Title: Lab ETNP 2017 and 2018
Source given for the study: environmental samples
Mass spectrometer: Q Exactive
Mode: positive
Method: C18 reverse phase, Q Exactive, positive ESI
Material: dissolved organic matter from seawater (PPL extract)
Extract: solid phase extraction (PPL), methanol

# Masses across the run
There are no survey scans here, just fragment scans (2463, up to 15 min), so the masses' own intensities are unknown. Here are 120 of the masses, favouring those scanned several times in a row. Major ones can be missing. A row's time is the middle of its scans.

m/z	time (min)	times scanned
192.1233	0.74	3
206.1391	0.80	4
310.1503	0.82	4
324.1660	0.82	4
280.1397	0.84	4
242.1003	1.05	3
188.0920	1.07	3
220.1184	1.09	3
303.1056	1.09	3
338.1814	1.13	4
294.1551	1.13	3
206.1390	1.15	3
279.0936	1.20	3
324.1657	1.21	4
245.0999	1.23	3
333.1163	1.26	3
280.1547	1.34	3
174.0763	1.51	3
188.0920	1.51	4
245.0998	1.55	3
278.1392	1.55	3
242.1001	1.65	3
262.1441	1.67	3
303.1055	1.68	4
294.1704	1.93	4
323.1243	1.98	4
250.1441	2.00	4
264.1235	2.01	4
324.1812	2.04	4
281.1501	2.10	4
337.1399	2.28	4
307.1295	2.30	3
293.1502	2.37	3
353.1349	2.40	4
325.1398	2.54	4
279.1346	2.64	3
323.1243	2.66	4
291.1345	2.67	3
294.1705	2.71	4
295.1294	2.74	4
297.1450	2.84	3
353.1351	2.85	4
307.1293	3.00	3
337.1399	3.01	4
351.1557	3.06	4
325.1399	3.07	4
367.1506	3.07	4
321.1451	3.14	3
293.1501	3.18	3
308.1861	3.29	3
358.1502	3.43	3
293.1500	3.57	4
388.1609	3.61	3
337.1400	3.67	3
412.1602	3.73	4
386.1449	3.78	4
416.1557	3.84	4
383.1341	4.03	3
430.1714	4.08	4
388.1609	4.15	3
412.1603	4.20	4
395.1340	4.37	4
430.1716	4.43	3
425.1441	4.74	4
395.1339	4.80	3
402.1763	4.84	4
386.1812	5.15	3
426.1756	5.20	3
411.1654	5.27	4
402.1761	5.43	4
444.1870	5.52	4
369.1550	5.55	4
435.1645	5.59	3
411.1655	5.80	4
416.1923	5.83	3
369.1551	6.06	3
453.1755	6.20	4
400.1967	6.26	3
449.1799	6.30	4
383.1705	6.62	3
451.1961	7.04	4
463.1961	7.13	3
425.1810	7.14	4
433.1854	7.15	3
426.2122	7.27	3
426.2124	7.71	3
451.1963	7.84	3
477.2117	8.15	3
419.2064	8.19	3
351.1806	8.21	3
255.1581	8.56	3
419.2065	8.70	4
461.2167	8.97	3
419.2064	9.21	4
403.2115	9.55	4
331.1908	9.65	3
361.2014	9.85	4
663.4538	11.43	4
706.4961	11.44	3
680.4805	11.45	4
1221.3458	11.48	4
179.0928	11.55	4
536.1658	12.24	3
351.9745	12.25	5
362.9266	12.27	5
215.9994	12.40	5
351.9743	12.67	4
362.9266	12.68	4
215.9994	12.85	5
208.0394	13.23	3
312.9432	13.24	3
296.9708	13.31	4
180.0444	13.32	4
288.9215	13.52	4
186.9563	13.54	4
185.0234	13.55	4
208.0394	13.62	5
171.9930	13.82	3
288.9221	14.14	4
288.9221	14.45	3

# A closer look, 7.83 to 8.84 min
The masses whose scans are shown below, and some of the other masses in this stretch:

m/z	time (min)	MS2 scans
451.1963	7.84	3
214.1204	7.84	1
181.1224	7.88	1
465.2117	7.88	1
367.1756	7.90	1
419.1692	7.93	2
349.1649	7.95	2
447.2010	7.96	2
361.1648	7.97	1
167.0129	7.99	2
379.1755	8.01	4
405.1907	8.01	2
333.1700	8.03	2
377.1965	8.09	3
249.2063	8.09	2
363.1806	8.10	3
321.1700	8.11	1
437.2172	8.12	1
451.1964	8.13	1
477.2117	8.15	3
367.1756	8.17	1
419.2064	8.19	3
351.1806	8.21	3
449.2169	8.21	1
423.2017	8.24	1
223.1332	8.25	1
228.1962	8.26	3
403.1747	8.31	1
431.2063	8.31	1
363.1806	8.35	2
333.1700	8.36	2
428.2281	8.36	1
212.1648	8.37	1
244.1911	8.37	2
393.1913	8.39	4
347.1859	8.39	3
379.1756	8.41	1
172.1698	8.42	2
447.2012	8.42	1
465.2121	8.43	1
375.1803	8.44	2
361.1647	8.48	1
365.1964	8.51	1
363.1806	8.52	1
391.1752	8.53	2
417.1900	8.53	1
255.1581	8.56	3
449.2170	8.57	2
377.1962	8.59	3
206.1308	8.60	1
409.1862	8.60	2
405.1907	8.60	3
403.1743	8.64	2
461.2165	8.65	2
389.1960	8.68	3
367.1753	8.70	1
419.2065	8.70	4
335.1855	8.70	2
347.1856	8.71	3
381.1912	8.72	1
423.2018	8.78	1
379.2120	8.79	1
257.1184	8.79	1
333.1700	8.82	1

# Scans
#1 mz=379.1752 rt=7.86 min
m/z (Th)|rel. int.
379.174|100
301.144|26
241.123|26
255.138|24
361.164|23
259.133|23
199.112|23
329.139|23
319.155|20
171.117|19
Likely formula C20H26O7 ([M+H]+, ion C20H27O7+).
Peaks:
171.117 = C13H15+
199.112 = C14H15O+
241.123 = C16H17O2+
255.138 = C17H19O2+
259.133 = C16H19O3+
301.144 = C18H21O4+ loss of C2H6O3
319.155 = C18H23O5+ loss of C2H4O2
329.139 = C19H21O5+
379.174 = precursor

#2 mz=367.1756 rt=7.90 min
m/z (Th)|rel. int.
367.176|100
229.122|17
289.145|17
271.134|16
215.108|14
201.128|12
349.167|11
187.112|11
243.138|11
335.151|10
Likely formula C19H26O7 ([M+H]+, ion C19H27O7+).
Peaks:
187.112 = C13H15O+
201.128 = C14H17O+
215.108 = C14H15O2+
229.122 = C15H17O2+
243.138 = C16H19O2+
367.176 = precursor

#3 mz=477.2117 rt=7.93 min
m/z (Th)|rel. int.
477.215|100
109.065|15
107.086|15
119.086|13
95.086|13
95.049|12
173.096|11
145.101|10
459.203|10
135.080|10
Best ion formula, uncertain: C25H33O9+.
Peaks:
95.049 = C6H7O+
95.086 = C7H11+
107.086 = C8H11+
109.065 = C7H9O+
119.086 = C9H11+
135.080 = C9H11O+
145.101 = C11H13+
173.096 = C12H13O+
459.203 = C25H31O8+ loss of H2O
477.215 = precursor

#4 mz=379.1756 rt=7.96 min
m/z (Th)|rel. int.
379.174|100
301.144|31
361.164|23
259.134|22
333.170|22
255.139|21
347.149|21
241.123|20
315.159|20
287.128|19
Likely formula C20H26O7 ([M+H]+, ion C20H27O7+).
Peaks:
241.123 = C16H17O2+
255.139 = C17H19O2+
259.134 = C16H19O3+
287.128 = C17H19O4+ loss of C3H8O3
301.144 = C18H21O4+ loss of C2H6O3
315.159 = C19H23O4+ loss of CH2O2 + H2O
333.170 = C19H25O5+ loss of CH2O2
347.149 = C19H23O6+ loss of CH4O
361.164 = C20H25O6+ loss of H2O
379.174 = precursor

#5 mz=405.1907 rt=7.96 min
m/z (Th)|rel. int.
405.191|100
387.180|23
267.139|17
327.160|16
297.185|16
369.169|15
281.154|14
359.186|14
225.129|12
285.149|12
Likely formula C22H28O7 ([M+H]+, ion C22H29O7+).
Peaks:
267.139 = C18H19O2+
281.154 = C19H21O2+
285.149 = C18H21O3+
297.185 = C20H25O2+
327.160 = C20H23O4+ loss of C2H6O3
359.186 = C21H27O5+ loss of CH2O2
369.169 = C22H25O5+ loss of 2 H2O
387.180 = C22H27O6+ loss of H2O
405.191 = precursor

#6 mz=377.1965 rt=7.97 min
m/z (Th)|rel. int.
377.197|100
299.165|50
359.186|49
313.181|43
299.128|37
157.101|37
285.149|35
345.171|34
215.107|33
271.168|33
Likely formula C21H28O6 ([M+H]+, ion C21H29O6+).
Peaks:
157.101 = C12H13+
215.107 = C14H15O2+
285.149 = C18H21O3+ loss of C3H8O3
299.128 = C18H19O4+
299.165 = C19H23O3+ loss of C2H6O3
313.181 = C20H25O3+ loss of CH2O2 + H2O
345.171 = C20H25O5+ loss of CH4O
359.186 = C21H27O5+ loss of H2O
377.197 = precursor

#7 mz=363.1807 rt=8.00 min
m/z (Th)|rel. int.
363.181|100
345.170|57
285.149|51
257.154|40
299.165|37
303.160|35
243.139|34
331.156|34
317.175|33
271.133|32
The ion is C20H27O6+.
Peaks:
243.139 = C16H19O2+
257.154 = C17H21O2+
271.133 = C17H19O3+ loss of C3H8O3
285.149 = C18H21O3+ loss of C2H6O3
299.165 = C19H23O3+ loss of CH2O2 + H2O
303.160 = C18H23O4+ loss of C2H4O2
317.175 = C19H25O4+ loss of CH2O2
331.156 = C19H23O5+ loss of CH4O
345.170 = C20H25O5+ loss of H2O
363.181 = precursor

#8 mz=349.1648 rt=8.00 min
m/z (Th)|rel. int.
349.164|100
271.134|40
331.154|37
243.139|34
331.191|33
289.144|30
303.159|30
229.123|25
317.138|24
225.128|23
The ion is C19H25O6+.
Peaks:
225.128 = C16H17O+
229.123 = C15H17O2+
243.139 = C16H19O2+
271.134 = C17H19O3+ loss of C2H6O3
289.144 = C17H21O4+ loss of C2H4O2
303.159 = C18H23O4+ loss of CH2O2
317.138 = C18H21O5+ loss of CH4O
331.154 = C19H23O5+ loss of H2O
349.164 = precursor

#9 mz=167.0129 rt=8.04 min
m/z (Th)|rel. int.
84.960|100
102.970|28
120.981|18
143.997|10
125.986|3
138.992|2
Likely inorganic or metal-containing ion.

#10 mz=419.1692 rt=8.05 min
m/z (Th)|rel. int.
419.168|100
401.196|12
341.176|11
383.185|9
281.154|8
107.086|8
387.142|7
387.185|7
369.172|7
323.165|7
Likely metal adduct ion.

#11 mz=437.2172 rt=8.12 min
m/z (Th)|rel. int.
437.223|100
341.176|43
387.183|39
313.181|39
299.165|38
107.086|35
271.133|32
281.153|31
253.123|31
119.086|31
Best ion formula, uncertain: C23H33O8+.
Peaks:
107.086 = C8H11+
119.086 = C9H11+
271.133 = C17H19O3+
299.165 = C19H23O3+
313.181 = C20H25O3+
341.176 = C21H25O4+
437.223 = precursor
Structure candidates for C23H32O8 [M+H]+, most likely first:
COC1=CC(C)C2CC3OC(=O)CC4C(C)(O)C(OC(C)=O)C(O)C(C2(C)C1=O)C34C: 13%
other: 87%

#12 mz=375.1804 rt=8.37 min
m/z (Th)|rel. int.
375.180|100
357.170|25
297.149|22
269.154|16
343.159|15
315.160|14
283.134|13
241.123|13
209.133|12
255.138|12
The ion is C21H27O6+.
Peaks:
209.133 = C16H17+
241.123 = C16H17O2+
255.138 = C17H19O2+
269.154 = C18H21O2+
283.134 = C18H19O3+ loss of C3H8O3
297.149 = C19H21O3+ loss of C2H6O3
315.160 = C19H23O4+ loss of C2H4O2
357.170 = C21H25O5+ loss of H2O
375.180 = precursor

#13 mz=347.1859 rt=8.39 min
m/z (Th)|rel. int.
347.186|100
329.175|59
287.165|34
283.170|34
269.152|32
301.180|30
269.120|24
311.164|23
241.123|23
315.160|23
The ion is C20H27O5+.
Peaks:
241.123 = C16H17O2+
283.170 = C19H23O2+ loss of CH2O2 + H2O
287.165 = C18H23O3+ loss of C2H4O2
301.180 = C19H25O3+ loss of CH2O2
311.164 = C20H23O3+ loss of 2 H2O
315.160 = C19H23O4+ loss of CH4O
329.175 = C20H25O4+ loss of H2O
347.186 = precursor

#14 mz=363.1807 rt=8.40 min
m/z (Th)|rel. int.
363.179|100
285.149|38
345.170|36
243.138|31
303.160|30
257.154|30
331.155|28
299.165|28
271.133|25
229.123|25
Likely formula C20H26O6 ([M+H]+, ion C20H27O6+).
Peaks:
229.123 = C15H17O2+
243.138 = C16H19O2+
257.154 = C17H21O2+
271.133 = C17H19O3+ loss of C3H8O3
285.149 = C18H21O3+ loss of C2H6O3
299.165 = C19H23O3+ loss of CH2O2 + H2O
303.160 = C18H23O4+ loss of C2H4O2
331.155 = C19H23O5+ loss of CH4O
345.170 = C20H25O5+ loss of H2O
363.179 = precursor

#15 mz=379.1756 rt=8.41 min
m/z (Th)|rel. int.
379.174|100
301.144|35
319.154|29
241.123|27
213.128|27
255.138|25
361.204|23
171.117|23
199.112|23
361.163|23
The ion is C20H27O7+.
Peaks:
171.117 = C13H15+
199.112 = C14H15O+
213.128 = C15H17O+
241.123 = C16H17O2+
255.138 = C17H19O2+
301.144 = C18H21O4+ loss of C2H6O3
319.154 = C18H23O5+ loss of C2H4O2
379.174 = precursor

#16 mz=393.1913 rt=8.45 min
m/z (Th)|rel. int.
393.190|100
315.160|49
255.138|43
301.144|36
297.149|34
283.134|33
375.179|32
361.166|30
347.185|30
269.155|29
Likely formula C21H28O7 ([M+H]+, ion C21H29O7+).
Peaks:
255.138 = C17H19O2+
269.155 = C18H21O2+
283.134 = C18H19O3+
297.149 = C19H21O3+
301.144 = C18H21O4+ loss of C3H8O3
315.160 = C19H23O4+ loss of C2H6O3
347.185 = C20H27O5+ loss of CH2O2
361.166 = C20H25O6+ loss of CH4O
393.190 = precursor

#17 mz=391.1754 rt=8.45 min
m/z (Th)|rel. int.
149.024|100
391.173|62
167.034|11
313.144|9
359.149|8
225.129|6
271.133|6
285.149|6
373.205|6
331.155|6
Likely formula C21H26O7 ([M+H]+, ion C21H27O7+).
Peaks:
149.024 = C8H5O3+
167.034 = C8H7O4+
225.129 = C16H17O+
271.133 = C17H19O3+
285.149 = C18H21O3+
313.144 = C19H21O4+ loss of C2H6O3
331.155 = C19H23O5+ loss of C2H4O2
359.149 = C20H23O6+ loss of CH4O
391.173 = precursor

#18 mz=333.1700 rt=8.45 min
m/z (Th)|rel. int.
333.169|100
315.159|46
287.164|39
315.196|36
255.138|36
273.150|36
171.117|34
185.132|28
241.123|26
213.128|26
The ion is C19H25O5+.
Peaks:
171.117 = C13H15+
185.132 = C14H17+
213.128 = C15H17O+
241.123 = C16H17O2+ loss of C3H8O3
255.138 = C17H19O2+ loss of C2H6O3
273.150 = C17H21O3+ loss of C2H4O2
287.164 = C18H23O3+ loss of CH2O2
315.159 = C19H23O4+ loss of H2O
333.169 = precursor

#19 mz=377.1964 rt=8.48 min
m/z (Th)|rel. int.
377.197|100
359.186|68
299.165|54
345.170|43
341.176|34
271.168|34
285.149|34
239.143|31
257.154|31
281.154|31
Likely formula C21H28O6 ([M+H]+, ion C21H29O6+).
Peaks:
239.143 = C17H19O+
257.154 = C17H21O2+
281.154 = C19H21O2+
285.149 = C18H21O3+ loss of C3H8O3
299.165 = C19H23O3+ loss of C2H6O3
341.176 = C21H25O4+ loss of 2 H2O
345.170 = C20H25O5+ loss of CH4O
359.186 = C21H27O5+ loss of H2O
377.197 = precursor

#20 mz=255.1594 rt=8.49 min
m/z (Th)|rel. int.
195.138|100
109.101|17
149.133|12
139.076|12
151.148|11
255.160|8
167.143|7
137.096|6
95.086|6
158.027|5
The ion is C14H23O4+.
Peaks:
95.086 = C7H11+
109.101 = C8H13+
137.096 = C9H13O+
139.076 = C8H11O2+
149.133 = C11H17+
151.148 = C11H19+
167.143 = C11H19O+ loss of C3H4O3
195.138 = C12H19O2+ loss of C2H4O2
255.160 = precursor

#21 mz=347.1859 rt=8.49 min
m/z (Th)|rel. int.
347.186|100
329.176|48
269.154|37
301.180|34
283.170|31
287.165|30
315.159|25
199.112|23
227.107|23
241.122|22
The ion is C20H27O5+.
Peaks:
199.112 = C14H15O+
227.107 = C15H15O2+
241.122 = C16H17O2+
269.154 = C18H21O2+ loss of C2H6O3
283.170 = C19H23O2+ loss of CH2O2 + H2O
287.165 = C18H23O3+ loss of C2H4O2
301.180 = C19H25O3+ loss of CH2O2
315.159 = C19H23O4+ loss of CH4O
329.176 = C20H25O4+ loss of H2O
347.186 = precursor

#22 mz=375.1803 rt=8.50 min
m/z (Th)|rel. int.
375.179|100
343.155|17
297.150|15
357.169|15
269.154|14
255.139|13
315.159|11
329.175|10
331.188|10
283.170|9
The ion is C21H27O6+.
Peaks:
255.139 = C17H19O2+
269.154 = C18H21O2+
283.170 = C19H23O2+ loss of C2H4O4
297.150 = C19H21O3+ loss of C2H6O3
315.159 = C19H23O4+ loss of C2H4O2
329.175 = C20H25O4+ loss of CH2O2
343.155 = C20H23O5+ loss of CH4O
375.179 = precursor

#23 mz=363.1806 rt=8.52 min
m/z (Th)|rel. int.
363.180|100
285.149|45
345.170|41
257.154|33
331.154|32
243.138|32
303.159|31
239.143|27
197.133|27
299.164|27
Likely formula C20H26O6 ([M+H]+, ion C20H27O6+).
Peaks:
197.133 = C15H17+
239.143 = C17H19O+
243.138 = C16H19O2+
257.154 = C17H21O2+
285.149 = C18H21O3+ loss of C2H6O3
299.164 = C19H23O3+ loss of CH2O2 + H2O
303.159 = C18H23O4+ loss of C2H4O2
331.154 = C19H23O5+ loss of CH4O
345.170 = C20H25O5+ loss of H2O
363.180 = precursor

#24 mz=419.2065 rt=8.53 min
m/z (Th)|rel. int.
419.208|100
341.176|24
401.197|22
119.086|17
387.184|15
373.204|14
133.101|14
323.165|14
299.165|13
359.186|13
The ion is C23H31O7+.
Peaks:
119.086 = C9H11+
133.101 = C10H13+
299.165 = C19H23O3+
323.165 = C21H23O3+
341.176 = C21H25O4+ loss of C2H6O3
359.186 = C21H27O5+ loss of C2H4O2
401.197 = C23H29O6+ loss of H2O
419.208 = precursor

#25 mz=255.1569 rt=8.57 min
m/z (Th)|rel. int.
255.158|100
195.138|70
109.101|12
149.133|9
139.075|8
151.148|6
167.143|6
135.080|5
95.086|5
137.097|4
Best ion formula, uncertain: C12H24NaO4+.
Peaks:
95.086 = C7H11+
109.101 = C8H13+
135.080 = C9H11O+
137.097 = C9H13O+
139.075 = C8H11O2+
149.133 = C11H17+
151.148 = C11H19+
167.143 = C11H19O+
195.138 = C12H19O2+
255.158 = precursor

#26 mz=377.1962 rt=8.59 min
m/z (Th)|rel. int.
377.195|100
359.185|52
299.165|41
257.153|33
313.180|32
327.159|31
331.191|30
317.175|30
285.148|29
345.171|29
Likely formula C21H28O6 ([M+H]+, ion C21H29O6+).
Peaks:
257.153 = C17H21O2+
285.148 = C18H21O3+ loss of C3H8O3
299.165 = C19H23O3+ loss of C2H6O3
313.180 = C20H25O3+ loss of CH2O2 + H2O
317.175 = C19H25O4+ loss of C2H4O2
327.159 = C20H23O4+
331.191 = C20H27O4+ loss of CH2O2
345.171 = C20H25O5+ loss of CH4O
359.185 = C21H27O5+ loss of H2O
377.195 = precursor

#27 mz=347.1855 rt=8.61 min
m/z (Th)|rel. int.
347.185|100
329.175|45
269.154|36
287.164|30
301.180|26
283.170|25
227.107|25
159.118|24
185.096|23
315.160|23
The ion is C20H27O5+.
Peaks:
159.118 = C12H15+
185.096 = C13H13O+
227.107 = C15H15O2+
269.154 = C18H21O2+ loss of C2H6O3
283.170 = C19H23O2+ loss of CH2O2 + H2O
287.164 = C18H23O3+ loss of C2H4O2
301.180 = C19H25O3+ loss of CH2O2
315.160 = C19H23O4+ loss of CH4O
329.175 = C20H25O4+ loss of H2O
347.185 = precursor

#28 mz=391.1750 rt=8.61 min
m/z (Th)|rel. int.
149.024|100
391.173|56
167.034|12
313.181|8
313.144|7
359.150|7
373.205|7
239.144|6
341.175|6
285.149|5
The ion is C21H27O7+.
Peaks:
149.024 = C8H5O3+
167.034 = C8H7O4+
239.144 = C17H19O+
285.149 = C18H21O3+
313.144 = C19H21O4+ loss of C2H6O3
313.181 = C20H25O3+ loss of CH2O4
359.150 = C20H23O6+ loss of CH4O
391.173 = precursor

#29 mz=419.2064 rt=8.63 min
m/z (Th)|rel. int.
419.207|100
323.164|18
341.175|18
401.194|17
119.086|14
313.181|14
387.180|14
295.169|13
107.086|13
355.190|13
The ion is C23H31O7+.
Peaks:
107.086 = C8H11+
119.086 = C9H11+
295.169 = C20H23O2+
313.181 = C20H25O3+
323.164 = C21H23O3+
341.175 = C21H25O4+ loss of C2H6O3
355.190 = C22H27O4+ loss of CH2O2 + H2O
419.207 = precursor

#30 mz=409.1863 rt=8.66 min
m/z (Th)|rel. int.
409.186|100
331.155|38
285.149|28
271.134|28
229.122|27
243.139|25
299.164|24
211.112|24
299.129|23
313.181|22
Likely formula C21H28O8 ([M+H]+, ion C21H29O8+).
Peaks:
211.112 = C15H15O+
229.122 = C15H17O2+
243.139 = C16H19O2+
271.134 = C17H19O3+
285.149 = C18H21O3+
299.129 = C18H19O4+
299.164 = C19H23O3+
313.181 = C20H25O3+ loss of CH4O5
331.155 = C19H23O5+ loss of C2H6O3
409.186 = precursor

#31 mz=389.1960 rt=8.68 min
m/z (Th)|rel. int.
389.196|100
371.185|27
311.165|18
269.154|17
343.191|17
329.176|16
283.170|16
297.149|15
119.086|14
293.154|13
The ion is C22H29O6+.
Peaks:
119.086 = C9H11+
269.154 = C18H21O2+
283.170 = C19H23O2+
293.154 = C20H21O2+
297.149 = C19H21O3+ loss of C3H8O3
311.165 = C20H23O3+ loss of C2H6O3
329.176 = C20H25O4+ loss of C2H4O2
343.191 = C21H27O4+ loss of CH2O2
371.185 = C22H27O5+ loss of H2O
389.196 = precursor

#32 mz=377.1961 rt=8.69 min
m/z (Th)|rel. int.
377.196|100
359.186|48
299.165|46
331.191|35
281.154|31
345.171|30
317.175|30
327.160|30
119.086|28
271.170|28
Likely formula C21H28O6 ([M+H]+, ion C21H29O6+).
Peaks:
119.086 = C9H11+
271.170 = C18H23O2+
281.154 = C19H21O2+
299.165 = C19H23O3+ loss of C2H6O3
317.175 = C19H25O4+ loss of C2H4O2
327.160 = C20H23O4+
331.191 = C20H27O4+ loss of CH2O2
345.171 = C20H25O5+ loss of CH4O
359.186 = C21H27O5+ loss of H2O
377.196 = precursor

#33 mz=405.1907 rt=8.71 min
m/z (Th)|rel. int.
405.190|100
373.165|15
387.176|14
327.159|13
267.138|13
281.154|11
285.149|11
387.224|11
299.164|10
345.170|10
The ion is C22H29O7+.
Peaks:
267.138 = C18H19O2+
281.154 = C19H21O2+
285.149 = C18H21O3+
299.164 = C19H23O3+
327.159 = C20H23O4+ loss of C2H6O3
345.170 = C20H25O5+ loss of C2H4O2
373.165 = C21H25O6+ loss of CH4O
405.190 = precursor
Structure candidates for C22H28O7 [M+H]+, most likely first:
COC(=O)C1CC(OC)C(=O)C2C1(C)CCC1C(=O)OC(c3ccoc3)CC12C: 19%
other: 81%

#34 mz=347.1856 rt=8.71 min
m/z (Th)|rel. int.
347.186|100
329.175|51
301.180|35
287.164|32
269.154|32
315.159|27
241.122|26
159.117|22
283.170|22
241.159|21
The ion is C20H27O5+.
Peaks:
159.117 = C12H15+
241.122 = C16H17O2+
241.159 = C17H21O+
269.154 = C18H21O2+ loss of C2H6O3
283.170 = C19H23O2+ loss of CH2O2 + H2O
287.164 = C18H23O3+ loss of C2H4O2
301.180 = C19H25O3+ loss of CH2O2
315.159 = C19H23O4+ loss of CH4O
329.175 = C20H25O4+ loss of H2O
347.186 = precursor

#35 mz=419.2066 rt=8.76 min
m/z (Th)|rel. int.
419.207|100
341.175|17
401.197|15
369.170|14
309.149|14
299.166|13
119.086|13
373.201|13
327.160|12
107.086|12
The ion is C23H31O7+.
Peaks:
107.086 = C8H11+
119.086 = C9H11+
299.166 = C19H23O3+
309.149 = C20H21O3+
327.160 = C20H23O4+ loss of C3H8O3
341.175 = C21H25O4+ loss of C2H6O3
369.170 = C22H25O5+
373.201 = C22H29O5+ loss of CH2O2
401.197 = C23H29O6+ loss of H2O
419.207 = precursor

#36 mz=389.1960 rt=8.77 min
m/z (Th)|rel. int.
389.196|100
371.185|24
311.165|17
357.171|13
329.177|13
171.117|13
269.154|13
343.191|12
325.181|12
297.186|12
The ion is C22H29O6+.
Peaks:
171.117 = C13H15+
269.154 = C18H21O2+
297.186 = C20H25O2+ loss of C2H4O4
311.165 = C20H23O3+ loss of C2H6O3
325.181 = C21H25O3+ loss of CH2O2 + H2O
343.191 = C21H27O4+ loss of CH2O2
357.171 = C21H25O5+ loss of CH4O
371.185 = C22H27O5+ loss of H2O
389.196 = precursor

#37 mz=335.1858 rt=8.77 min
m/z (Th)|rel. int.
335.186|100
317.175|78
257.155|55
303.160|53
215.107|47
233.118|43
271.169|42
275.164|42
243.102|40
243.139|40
The ion is C19H27O5+.
Peaks:
215.107 = C14H15O2+
233.118 = C14H17O3+
243.139 = C16H19O2+ loss of C3H8O3
257.155 = C17H21O2+ loss of C2H6O3
271.169 = C18H23O2+ loss of CH2O2 + H2O
275.164 = C17H23O3+ loss of C2H4O2
303.160 = C18H23O4+ loss of CH4O
317.175 = C19H25O4+ loss of H2O
335.186 = precursor

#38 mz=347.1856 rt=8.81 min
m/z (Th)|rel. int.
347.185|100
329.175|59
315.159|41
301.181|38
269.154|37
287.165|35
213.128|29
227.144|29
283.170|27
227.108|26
The ion is C20H27O5+.
Peaks:
213.128 = C15H17O+
227.144 = C16H19O+
269.154 = C18H21O2+ loss of C2H6O3
283.170 = C19H23O2+ loss of CH2O2 + H2O
287.165 = C18H23O3+ loss of C2H4O2
301.181 = C19H25O3+ loss of CH2O2
315.159 = C19H23O4+ loss of CH4O
329.175 = C20H25O4+ loss of H2O
347.185 = precursor

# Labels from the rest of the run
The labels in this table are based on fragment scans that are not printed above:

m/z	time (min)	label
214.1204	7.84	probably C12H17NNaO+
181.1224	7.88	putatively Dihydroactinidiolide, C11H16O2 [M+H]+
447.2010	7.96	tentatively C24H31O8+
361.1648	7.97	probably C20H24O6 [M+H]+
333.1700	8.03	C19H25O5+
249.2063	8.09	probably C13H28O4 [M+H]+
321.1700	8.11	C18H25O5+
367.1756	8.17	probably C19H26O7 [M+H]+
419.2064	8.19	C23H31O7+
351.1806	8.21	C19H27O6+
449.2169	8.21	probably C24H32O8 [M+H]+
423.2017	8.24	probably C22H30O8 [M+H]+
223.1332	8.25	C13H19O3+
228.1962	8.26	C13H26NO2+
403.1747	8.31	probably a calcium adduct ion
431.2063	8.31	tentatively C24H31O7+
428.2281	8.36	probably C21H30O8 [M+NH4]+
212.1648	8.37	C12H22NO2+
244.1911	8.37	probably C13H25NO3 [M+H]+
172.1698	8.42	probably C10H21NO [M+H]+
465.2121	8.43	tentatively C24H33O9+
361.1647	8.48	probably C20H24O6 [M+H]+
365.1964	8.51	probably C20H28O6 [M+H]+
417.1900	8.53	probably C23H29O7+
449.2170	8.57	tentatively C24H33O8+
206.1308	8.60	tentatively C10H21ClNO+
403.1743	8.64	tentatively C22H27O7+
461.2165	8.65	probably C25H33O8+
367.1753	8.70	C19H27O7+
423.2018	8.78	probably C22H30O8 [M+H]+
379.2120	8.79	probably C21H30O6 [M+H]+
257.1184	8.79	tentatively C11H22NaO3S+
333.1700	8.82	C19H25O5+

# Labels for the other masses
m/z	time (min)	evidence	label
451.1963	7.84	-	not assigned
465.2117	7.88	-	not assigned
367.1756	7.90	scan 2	probably C19H26O7 [M+H]+
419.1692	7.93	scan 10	probably a metal adduct ion
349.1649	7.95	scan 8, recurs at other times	C19H25O6+ (perhaps background, or a peak's tail)
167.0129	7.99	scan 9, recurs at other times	probably an inorganic or metal-containing ion (perhaps background, or a peak's tail)
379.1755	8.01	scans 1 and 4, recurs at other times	probably C20H26O7 [M+H]+ (perhaps background, or a peak's tail)
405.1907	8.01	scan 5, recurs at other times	probably C22H28O7 [M+H]+ (perhaps background, or a peak's tail)
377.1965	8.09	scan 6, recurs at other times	probably C21H28O6 [M+H]+ (perhaps background, or a peak's tail)
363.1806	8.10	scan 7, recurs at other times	C20H27O6+ (perhaps background, or a peak's tail)
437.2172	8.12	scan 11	tentatively C23H33O8+
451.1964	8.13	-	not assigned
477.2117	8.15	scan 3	tentatively C25H33O9+
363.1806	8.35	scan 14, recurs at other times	probably C20H26O6 [M+H]+ (perhaps background, or a peak's tail)
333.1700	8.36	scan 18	C19H25O5+
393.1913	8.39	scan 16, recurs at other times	probably C21H28O7 [M+H]+ (perhaps background, or a peak's tail)
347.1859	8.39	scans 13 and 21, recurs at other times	C20H27O5+ (perhaps background, or a peak's tail)
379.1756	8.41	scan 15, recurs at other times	C20H27O7+ (perhaps background, or a peak's tail)
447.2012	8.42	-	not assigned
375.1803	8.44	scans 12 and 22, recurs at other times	C21H27O6+ (perhaps background, or a peak's tail)
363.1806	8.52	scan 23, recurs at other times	probably C20H26O6 [M+H]+ (perhaps background, or a peak's tail)
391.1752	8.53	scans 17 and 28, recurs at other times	probably C21H26O7 [M+H]+ (perhaps background, or a peak's tail)
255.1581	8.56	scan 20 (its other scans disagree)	C14H23O4+
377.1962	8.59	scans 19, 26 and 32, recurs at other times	probably C21H28O6 [M+H]+ (perhaps background, or a peak's tail)
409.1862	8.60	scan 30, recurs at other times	probably C21H28O8 [M+H]+ (perhaps background, or a peak's tail)
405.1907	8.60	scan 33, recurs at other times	C22H29O7+ (perhaps background, or a peak's tail)
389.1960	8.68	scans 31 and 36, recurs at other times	C22H29O6+ (perhaps background, or a peak's tail)
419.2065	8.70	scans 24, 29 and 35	C23H31O7+
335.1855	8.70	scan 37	C19H27O5+
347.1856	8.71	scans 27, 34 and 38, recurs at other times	C20H27O5+ (perhaps background, or a peak's tail)
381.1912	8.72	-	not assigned